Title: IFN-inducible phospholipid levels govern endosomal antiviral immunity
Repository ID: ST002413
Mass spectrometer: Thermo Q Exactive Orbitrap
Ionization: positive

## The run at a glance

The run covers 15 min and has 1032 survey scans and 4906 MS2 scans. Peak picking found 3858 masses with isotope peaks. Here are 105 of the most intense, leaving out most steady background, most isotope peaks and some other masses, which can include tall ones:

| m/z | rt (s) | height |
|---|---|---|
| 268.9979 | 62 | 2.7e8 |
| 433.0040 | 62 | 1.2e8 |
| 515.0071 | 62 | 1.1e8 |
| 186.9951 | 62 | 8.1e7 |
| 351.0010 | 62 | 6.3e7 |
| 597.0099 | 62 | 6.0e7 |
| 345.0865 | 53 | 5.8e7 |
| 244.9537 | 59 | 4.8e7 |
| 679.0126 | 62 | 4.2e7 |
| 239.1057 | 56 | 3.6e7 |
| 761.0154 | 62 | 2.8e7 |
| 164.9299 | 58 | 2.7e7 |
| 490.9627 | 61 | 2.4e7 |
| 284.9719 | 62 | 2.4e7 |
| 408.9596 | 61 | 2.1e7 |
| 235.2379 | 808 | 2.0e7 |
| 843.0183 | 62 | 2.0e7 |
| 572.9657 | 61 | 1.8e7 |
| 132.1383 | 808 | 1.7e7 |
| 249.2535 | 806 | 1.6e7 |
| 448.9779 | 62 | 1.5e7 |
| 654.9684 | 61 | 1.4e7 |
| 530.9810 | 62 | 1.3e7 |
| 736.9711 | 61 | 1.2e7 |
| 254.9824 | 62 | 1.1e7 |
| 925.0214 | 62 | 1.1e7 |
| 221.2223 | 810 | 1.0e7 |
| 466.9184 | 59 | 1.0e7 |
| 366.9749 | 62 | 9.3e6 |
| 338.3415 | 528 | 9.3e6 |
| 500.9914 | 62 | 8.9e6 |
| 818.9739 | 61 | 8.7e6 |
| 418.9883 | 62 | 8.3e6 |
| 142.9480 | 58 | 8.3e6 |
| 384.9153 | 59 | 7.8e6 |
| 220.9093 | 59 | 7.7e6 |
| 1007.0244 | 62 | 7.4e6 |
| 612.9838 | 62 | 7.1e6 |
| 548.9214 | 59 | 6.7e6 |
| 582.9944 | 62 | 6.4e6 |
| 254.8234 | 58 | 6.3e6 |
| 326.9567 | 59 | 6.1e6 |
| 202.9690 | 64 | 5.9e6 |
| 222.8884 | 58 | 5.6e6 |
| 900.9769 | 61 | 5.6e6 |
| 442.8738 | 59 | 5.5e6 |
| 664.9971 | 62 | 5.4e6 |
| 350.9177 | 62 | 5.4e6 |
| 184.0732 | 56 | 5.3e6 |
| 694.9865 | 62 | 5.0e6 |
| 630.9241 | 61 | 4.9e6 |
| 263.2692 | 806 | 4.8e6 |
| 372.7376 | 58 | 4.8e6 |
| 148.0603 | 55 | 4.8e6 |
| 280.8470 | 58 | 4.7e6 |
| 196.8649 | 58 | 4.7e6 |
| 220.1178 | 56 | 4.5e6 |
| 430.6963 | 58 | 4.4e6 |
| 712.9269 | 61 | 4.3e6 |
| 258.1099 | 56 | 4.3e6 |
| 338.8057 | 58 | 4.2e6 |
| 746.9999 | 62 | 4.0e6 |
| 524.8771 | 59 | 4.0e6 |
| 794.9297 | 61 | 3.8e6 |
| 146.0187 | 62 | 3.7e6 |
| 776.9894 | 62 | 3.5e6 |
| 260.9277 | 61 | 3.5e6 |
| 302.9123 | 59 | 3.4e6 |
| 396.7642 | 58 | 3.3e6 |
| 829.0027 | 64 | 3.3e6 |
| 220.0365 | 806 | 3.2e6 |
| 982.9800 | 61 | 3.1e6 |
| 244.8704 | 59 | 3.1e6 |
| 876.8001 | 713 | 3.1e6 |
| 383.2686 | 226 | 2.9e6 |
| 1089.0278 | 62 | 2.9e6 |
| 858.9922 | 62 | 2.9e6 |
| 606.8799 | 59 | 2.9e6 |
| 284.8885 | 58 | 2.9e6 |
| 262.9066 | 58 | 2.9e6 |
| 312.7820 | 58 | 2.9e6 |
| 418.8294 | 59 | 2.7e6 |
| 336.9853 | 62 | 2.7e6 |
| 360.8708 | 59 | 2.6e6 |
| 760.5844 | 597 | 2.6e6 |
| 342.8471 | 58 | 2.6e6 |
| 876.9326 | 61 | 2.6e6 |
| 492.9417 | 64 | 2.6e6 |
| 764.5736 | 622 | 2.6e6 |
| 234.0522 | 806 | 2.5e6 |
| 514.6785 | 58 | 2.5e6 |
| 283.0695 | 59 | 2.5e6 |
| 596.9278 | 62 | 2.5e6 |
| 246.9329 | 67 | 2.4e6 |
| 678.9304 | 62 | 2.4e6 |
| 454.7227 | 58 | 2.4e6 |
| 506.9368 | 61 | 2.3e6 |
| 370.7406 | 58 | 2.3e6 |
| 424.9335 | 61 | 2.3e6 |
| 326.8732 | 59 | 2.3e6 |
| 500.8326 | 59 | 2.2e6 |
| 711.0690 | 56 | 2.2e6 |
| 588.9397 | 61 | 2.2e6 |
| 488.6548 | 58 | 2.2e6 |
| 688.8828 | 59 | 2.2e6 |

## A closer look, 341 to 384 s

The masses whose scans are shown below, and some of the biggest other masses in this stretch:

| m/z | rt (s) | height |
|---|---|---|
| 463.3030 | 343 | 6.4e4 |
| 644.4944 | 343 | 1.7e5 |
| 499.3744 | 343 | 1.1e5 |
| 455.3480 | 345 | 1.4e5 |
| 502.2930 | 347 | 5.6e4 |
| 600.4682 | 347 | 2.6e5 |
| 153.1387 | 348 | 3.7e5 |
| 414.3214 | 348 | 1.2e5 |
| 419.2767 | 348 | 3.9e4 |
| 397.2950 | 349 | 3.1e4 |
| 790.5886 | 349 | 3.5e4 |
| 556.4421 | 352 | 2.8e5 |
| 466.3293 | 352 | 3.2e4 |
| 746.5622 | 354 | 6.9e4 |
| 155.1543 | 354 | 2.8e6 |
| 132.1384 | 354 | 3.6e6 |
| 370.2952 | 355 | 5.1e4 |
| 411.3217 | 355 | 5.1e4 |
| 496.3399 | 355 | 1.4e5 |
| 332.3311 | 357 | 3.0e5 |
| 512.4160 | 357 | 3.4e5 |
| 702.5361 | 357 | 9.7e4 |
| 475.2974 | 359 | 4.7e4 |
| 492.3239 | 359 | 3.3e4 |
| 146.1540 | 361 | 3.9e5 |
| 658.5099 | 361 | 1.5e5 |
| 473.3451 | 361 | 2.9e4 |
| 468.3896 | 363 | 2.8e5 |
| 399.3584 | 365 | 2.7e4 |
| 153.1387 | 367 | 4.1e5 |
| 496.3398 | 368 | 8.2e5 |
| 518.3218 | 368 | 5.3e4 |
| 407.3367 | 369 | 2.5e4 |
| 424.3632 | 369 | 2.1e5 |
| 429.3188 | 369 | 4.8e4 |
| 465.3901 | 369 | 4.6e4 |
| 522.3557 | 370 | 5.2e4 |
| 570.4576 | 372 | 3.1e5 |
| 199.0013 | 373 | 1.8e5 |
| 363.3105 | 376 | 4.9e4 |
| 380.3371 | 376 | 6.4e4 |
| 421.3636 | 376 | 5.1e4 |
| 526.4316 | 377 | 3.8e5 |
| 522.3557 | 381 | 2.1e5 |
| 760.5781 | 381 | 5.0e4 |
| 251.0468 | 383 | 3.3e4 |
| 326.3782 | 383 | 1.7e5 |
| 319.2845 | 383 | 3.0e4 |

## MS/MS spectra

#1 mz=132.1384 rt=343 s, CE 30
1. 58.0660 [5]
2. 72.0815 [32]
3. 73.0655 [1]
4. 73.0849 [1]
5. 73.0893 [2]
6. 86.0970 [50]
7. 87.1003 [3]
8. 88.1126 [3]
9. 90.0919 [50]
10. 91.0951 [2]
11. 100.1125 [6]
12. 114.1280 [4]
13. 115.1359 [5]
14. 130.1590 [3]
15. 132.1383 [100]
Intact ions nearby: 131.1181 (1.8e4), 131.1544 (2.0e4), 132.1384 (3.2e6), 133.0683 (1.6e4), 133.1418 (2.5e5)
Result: Composition C7H18NO+; not identified further. Likely class: Organonitrogen compounds.

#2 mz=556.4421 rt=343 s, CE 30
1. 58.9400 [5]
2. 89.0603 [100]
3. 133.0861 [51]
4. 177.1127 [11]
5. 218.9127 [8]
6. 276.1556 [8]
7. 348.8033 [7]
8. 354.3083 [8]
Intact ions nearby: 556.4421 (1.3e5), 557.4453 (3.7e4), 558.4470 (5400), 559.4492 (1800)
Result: [M+NH4]+ of C28H58O9; probably Octaethylene glycol monododecyl ether, CCCCCCCCCCCCOCCOCCOCCOCCOCCOCCOCCOCCO or a near isomer.

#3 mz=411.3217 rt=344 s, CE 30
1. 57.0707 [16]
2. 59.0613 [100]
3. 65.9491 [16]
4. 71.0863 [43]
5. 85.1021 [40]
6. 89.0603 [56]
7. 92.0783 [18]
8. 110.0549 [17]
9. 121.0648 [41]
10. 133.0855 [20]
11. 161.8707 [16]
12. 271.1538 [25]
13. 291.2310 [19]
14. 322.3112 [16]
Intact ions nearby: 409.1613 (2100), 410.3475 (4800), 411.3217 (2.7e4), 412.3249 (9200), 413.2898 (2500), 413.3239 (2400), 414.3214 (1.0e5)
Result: Tentative composition C23H43N2O4+. This ion alone may not settle the call.

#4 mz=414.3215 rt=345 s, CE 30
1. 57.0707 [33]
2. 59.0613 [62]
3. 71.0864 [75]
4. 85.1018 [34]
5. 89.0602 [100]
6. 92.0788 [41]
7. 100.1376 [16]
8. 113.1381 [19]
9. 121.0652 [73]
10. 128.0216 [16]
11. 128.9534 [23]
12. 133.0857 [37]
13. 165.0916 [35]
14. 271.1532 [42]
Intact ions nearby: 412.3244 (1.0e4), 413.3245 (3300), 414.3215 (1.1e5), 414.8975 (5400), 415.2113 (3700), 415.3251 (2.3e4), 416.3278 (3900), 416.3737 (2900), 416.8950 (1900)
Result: Ion C23H44NO5+, likely [M+NH4]+ of C23H40O5; structure open.

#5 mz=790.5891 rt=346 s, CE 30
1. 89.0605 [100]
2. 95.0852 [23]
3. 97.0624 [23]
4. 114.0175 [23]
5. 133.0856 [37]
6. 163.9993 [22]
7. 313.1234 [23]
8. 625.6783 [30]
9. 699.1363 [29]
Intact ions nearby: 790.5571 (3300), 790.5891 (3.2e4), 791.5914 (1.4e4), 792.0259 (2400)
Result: Tentative composition C39H84NO14+. This scan alone may not settle the call.

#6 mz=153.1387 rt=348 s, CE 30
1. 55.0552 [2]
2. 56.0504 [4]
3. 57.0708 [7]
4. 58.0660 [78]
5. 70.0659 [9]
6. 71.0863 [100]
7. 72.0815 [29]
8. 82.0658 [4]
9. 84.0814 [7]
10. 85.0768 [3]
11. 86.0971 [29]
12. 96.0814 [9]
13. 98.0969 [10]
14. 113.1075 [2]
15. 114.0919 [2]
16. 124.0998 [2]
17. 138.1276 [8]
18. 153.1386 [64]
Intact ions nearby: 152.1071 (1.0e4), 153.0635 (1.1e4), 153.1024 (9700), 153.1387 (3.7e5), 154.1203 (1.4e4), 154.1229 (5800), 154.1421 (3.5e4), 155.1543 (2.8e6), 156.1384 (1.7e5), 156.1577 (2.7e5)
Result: Fragments: 72.0815 C4H10N+, 71.0863 C5H11+, 58.0660 C3H8N+. Composition C9H17N2+; not identified further.

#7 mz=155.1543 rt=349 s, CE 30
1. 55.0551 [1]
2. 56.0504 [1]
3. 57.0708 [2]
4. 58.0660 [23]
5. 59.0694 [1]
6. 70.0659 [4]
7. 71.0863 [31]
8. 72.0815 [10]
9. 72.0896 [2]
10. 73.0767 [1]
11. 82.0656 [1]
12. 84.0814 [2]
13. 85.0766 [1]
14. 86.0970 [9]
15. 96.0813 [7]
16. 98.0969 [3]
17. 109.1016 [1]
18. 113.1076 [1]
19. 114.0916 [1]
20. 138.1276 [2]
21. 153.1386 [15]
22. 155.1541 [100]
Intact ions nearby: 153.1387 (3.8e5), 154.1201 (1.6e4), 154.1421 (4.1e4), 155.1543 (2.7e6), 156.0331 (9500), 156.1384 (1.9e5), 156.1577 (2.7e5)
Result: Fragment formulas: 96.0813 C6H10N+, 86.0970 C5H12N+, 72.0815 C4H10N+, 71.0863 C5H11+, 70.0659 C4H8N+, 58.0660 C3H8N+. Composition C9H19N2+; not identified further.

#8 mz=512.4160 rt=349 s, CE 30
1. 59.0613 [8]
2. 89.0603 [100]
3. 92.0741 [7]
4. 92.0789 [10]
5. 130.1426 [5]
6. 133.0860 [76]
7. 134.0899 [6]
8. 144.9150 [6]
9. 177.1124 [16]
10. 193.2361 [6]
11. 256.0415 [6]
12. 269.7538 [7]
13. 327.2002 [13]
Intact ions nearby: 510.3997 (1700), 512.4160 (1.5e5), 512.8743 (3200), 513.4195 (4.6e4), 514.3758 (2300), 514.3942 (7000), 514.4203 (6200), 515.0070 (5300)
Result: Fragments: 177.1124 C8H17O4+, 133.0860 C6H13O3+, 89.0603 C4H9O2+. Ion C26H58NO8+, likely [M+NH4]+ of C26H54O8; structure open. Likely class: Organooxygen compounds.

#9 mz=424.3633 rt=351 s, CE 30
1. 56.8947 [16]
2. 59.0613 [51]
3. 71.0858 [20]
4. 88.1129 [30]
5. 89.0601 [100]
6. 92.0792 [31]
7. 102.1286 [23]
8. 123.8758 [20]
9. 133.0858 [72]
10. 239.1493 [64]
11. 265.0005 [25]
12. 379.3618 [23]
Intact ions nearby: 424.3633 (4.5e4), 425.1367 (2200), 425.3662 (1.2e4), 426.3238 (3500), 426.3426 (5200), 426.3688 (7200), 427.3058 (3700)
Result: Fragment formulas: 239.1493 C10H23O6+, 71.0858 C5H11+. Tentative composition C22H50NO6+. Likely class: Organooxygen compounds.

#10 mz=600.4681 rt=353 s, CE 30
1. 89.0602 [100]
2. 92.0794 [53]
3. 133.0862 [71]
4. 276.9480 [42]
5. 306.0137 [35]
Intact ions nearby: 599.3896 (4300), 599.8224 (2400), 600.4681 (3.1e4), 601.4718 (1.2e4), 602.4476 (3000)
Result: Fragments: 133.0862 C6H13O3+, 89.0602 C4H9O2+. [M+NH4]+ of C30H62O10: Polidocanol, CCCCCCCCCCCCOCCOCCOCCOCCOCCOCCOCCOCCOCCO, or an isomer much like it.
Chance of each structure for C30H62O10 [M+NH4]+: Polidocanol, CCCCCCCCCCCCOCCOCCOCCOCCOCCOCCOCCOCCOCCO 0.48 | CCCCCCOCCOCCOCCOCCOCCOCCOCCOCCOCCOCCCCCC 0.10 | CCCCCCCOCCOCCOCCOCCOCCOCCOCCOCCOCCOCCCCC 0.09 | CCCCCCCCOCCOCCOCCOCCOCCOCCOCCOCCOCCOCCCC 0.03 | not listed 0.30

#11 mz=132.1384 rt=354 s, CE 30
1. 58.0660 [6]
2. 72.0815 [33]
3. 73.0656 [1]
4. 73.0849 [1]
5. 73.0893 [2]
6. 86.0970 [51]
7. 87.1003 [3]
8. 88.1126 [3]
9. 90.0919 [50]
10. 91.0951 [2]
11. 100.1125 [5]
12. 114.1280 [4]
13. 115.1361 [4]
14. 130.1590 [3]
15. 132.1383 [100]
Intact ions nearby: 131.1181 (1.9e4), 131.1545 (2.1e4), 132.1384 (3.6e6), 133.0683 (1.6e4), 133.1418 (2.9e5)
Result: Composition C7H18NO+; not identified further. Likely class: Organonitrogen compounds.

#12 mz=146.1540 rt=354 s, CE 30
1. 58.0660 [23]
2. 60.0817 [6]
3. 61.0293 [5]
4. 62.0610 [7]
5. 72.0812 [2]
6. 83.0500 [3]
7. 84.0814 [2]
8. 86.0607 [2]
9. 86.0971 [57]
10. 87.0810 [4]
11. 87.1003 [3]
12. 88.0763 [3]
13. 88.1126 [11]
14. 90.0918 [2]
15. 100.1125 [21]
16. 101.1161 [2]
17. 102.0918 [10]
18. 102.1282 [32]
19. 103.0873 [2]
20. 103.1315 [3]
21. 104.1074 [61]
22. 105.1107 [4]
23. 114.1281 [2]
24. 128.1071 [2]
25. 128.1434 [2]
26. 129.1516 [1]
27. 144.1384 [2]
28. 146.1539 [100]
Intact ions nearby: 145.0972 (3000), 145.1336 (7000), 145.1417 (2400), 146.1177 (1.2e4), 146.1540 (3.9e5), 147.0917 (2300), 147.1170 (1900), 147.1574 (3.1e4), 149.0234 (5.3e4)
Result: Assigned ions: 104.1074 C5H14NO+, 102.1282 C6H16N+, 86.0971 C5H12N+. Composition C8H20NO+; not identified further. Likely class: Organonitrogen compounds.

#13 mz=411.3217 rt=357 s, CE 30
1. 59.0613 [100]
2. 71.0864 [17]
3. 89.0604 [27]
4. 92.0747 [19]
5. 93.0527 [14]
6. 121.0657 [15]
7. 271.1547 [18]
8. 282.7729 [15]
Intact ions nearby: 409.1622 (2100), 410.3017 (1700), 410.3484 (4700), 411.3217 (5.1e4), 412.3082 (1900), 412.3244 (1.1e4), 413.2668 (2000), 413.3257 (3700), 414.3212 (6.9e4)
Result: Composition C23H43N2O4+; not identified further. This ion alone may not settle the call.

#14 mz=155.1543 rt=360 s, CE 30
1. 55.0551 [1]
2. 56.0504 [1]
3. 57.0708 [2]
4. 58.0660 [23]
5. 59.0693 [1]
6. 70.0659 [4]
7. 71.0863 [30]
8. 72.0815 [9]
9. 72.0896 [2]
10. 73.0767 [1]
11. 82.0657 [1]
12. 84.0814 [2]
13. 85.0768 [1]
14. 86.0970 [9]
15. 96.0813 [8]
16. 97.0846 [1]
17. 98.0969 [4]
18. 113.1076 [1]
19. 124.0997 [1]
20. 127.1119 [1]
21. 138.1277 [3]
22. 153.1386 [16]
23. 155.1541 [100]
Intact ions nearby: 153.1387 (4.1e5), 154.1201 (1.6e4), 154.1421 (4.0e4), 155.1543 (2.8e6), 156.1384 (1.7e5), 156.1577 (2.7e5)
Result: Composition C9H19N2+; not identified further.

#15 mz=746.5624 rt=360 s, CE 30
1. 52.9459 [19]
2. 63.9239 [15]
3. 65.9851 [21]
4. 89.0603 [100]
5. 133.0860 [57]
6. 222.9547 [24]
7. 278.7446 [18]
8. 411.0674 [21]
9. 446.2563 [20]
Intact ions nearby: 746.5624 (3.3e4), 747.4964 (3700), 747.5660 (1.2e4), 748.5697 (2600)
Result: Ion C37H80NO13+, likely [M+NH4]+ of C37H76O13; structure open.
Chance of each structure for C37H76O13 [M+NH4]+: CCCCCCCCCCCCCOCCOCCOCCOCCOCCOCCOCCOCCOCCOCCOCCOCCO 0.20 | not listed 0.80

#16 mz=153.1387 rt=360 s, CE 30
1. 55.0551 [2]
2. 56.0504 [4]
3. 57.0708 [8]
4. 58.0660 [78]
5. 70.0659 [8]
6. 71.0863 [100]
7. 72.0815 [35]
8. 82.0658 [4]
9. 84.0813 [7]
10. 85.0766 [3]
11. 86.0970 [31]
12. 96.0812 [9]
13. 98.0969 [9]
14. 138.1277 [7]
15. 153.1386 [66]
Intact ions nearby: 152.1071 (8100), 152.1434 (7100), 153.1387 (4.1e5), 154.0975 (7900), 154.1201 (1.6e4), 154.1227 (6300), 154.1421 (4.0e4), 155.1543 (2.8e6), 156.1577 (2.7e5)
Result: Fragments: 98.0969 C6H12N+, 96.0812 C6H10N+, 86.0970 C5H12N+, 72.0815 C4H10N+, 71.0863 C5H11+, 58.0660 C3H8N+. Composition C9H17N2+; not identified further.

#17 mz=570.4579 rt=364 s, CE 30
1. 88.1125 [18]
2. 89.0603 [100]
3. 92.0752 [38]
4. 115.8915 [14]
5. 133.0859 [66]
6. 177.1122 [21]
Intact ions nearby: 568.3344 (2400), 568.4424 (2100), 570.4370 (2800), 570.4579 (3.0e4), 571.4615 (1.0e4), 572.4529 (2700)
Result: Fragment formulas: 133.0859 C6H13O3+, 89.0603 C4H9O2+. Ion C29H64NO9+, likely [M+NH4]+ of C29H60O9; structure open. Likely class: Organooxygen compounds.
Chance of each structure for C29H60O9 [M+NH4]+: CCCCCCCCCCCC(C)OCCOCCOCCOCCOCCOCCOCCOCCO 0.26 | CCCCCCCCCCCCCOCCOCCOCCOCCOCCOCCOCCOCCO 0.14 | CCCCCCCCCCC(CC)OCCOCCOCCOCCOCCOCCOCCOCCO (in silico) 0.04 | CCCCCCC(CCCCCC)OCCOCCOCCOCCOCCOCCOCCOCCO (in silico) 0.03 | not listed 0.53

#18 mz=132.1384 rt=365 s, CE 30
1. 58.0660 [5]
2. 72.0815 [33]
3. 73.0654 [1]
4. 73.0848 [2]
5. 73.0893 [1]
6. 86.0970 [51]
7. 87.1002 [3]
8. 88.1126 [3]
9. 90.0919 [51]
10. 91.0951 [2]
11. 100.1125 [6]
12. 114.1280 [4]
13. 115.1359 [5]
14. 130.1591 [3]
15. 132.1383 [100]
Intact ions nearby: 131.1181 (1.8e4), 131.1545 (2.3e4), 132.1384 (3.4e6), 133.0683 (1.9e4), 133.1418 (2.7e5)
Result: Composition C7H18NO+; not identified further. Likely class: Organonitrogen compounds.

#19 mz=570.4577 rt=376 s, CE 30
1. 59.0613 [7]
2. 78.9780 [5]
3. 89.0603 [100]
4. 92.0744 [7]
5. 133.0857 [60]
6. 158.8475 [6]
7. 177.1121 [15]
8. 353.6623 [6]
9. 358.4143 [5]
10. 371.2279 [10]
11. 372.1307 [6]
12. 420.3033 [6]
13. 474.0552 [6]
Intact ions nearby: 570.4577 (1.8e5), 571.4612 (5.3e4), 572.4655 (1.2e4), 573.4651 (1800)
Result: Ion C29H64NO9+, likely [M+NH4]+ of C29H60O9; structure open. Likely class: Organooxygen compounds.
Chance of each structure for C29H60O9 [M+NH4]+: CCCCCCCCCCCC(C)OCCOCCOCCOCCOCCOCCOCCOCCO 0.26 | CCCCCCCCCCCCCOCCOCCOCCOCCOCCOCCOCCOCCO 0.14 | CCCCCCCCCCC(CC)OCCOCCOCCOCCOCCOCCOCCOCCO (in silico) 0.04 | CCCCCCC(CCCCCC)OCCOCCOCCOCCOCCOCCOCCOCCO (in silico) 0.03 | not listed 0.53

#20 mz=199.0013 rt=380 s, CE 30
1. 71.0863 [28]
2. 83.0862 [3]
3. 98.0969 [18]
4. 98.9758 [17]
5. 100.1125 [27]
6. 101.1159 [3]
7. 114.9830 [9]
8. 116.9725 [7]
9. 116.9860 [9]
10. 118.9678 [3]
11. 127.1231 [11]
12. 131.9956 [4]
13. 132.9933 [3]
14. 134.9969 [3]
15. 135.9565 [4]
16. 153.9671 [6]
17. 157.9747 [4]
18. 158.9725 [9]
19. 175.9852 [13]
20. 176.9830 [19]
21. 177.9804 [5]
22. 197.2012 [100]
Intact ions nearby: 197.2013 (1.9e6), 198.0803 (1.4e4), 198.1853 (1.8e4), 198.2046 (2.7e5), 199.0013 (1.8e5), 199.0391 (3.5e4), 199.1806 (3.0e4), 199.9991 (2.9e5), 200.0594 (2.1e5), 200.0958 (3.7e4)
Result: No annotation. The spectrum may be mixed.

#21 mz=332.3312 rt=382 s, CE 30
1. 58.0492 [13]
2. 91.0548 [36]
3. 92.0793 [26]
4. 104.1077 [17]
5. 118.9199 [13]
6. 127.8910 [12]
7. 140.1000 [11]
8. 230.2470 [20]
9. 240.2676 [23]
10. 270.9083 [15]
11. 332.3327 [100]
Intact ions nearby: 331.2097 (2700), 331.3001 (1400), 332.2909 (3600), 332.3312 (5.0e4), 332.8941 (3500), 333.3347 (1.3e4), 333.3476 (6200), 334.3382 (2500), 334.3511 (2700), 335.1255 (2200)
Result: [M]+ of C23H42N; a weak lead is Benzyl-dimethyl-tetradecylammonium, CCCCCCCCCCCCCC[N+](C)(C)Cc1ccccc1 or something close to it.

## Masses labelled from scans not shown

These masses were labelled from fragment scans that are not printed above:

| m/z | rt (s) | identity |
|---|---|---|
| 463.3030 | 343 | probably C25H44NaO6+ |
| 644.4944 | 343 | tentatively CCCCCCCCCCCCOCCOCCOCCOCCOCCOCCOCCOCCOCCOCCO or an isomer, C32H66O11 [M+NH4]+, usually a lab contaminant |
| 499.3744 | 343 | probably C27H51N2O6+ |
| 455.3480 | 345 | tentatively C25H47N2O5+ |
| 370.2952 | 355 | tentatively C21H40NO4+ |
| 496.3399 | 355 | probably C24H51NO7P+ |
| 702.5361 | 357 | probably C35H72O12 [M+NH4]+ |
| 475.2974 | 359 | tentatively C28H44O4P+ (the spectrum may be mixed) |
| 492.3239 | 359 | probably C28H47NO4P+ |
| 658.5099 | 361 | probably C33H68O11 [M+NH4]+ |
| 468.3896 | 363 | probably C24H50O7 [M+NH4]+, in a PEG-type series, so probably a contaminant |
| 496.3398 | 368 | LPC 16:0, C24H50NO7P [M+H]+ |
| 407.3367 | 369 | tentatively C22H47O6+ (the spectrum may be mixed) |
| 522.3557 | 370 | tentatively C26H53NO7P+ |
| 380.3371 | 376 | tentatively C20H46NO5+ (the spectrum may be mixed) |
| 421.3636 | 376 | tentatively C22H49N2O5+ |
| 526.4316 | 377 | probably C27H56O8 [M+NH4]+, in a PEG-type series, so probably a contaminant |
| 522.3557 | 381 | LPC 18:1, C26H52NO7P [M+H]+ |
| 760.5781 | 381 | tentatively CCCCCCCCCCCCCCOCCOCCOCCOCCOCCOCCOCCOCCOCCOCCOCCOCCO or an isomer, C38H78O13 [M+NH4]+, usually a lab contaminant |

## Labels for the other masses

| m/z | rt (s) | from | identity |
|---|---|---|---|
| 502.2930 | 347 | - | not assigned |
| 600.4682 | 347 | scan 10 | Polidocanol or an isomer, C30H62O10 [M+NH4]+, usually a lab contaminant |
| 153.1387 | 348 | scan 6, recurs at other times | C9H17N2+ (perhaps background, or a peak's tail) |
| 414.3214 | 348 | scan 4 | probably C23H40O5 [M+NH4]+, in a PEG-type series, so probably a contaminant |
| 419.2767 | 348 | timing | probably [M+Na]+ of the molecule that gives 414.3214 (C23H40O5), in a PEG-type series, so probably a contaminant |
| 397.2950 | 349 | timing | probably [M+H]+ of the molecule that gives 414.3214 (C23H40O5), in a PEG-type series, so probably a contaminant |
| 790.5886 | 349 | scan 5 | tentatively C39H84NO14+ |
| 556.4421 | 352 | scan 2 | likely Octaethylene glycol monododecyl ether or an isomer, C28H58O9 [M+NH4]+, usually a lab contaminant |
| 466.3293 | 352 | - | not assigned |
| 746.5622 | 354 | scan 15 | probably C37H76O13 [M+NH4]+ |
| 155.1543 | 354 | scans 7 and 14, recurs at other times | C9H19N2+ (perhaps background, or a peak's tail) |
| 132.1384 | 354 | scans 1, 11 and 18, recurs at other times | C7H18NO+ (perhaps background, or a peak's tail) |
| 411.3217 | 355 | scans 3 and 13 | tentatively C23H43N2O4+ |
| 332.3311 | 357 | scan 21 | tentatively Benzyl-dimethyl-tetradecylammonium or an isomer, C23H42N [M]+, usually a lab contaminant |
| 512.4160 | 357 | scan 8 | probably C26H54O8 [M+NH4]+, in a PEG-type series, so probably a contaminant |
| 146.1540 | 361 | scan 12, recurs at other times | C8H20NO+ (perhaps background, or a peak's tail) |
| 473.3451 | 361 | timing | probably [M+Na]+ of the molecule that gives 468.3896 (C24H50O7), in a PEG-type series, so probably a contaminant |
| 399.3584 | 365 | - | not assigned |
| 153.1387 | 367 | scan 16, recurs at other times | C9H17N2+ (perhaps background, or a peak's tail) |
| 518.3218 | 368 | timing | probably [M+Na]+ of the molecule that gives 496.3398 (LPC 16:0) |
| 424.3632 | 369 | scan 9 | tentatively C22H50NO6+, in a PEG-type series, so probably a contaminant |
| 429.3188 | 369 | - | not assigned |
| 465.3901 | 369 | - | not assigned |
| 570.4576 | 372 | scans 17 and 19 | probably C29H60O9 [M+NH4]+, in a PEG-type series, so probably a contaminant |
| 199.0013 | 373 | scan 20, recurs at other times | not assigned (perhaps background, or a peak's tail) |
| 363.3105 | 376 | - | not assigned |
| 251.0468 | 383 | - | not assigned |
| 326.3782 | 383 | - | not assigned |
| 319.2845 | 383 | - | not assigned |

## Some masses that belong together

- At 348 s, 3 masses probably come from one molecule, C23H40O5, in a PEG-type series, so probably a contaminant: 414.3214 [M+NH4]+, 397.2950 [M+H]+ and 419.2767 [M+Na]+.
- At 363 s, 2 masses probably come from one molecule, C24H50O7, in a PEG-type series, so probably a contaminant: 468.3896 [M+NH4]+ and 473.3451 [M+Na]+.
- At 368 s, 2 masses probably come from one molecule, LPC 16:0 (C24H50NO7P): 496.3398 [M+H]+ and 518.3218 [M+Na]+.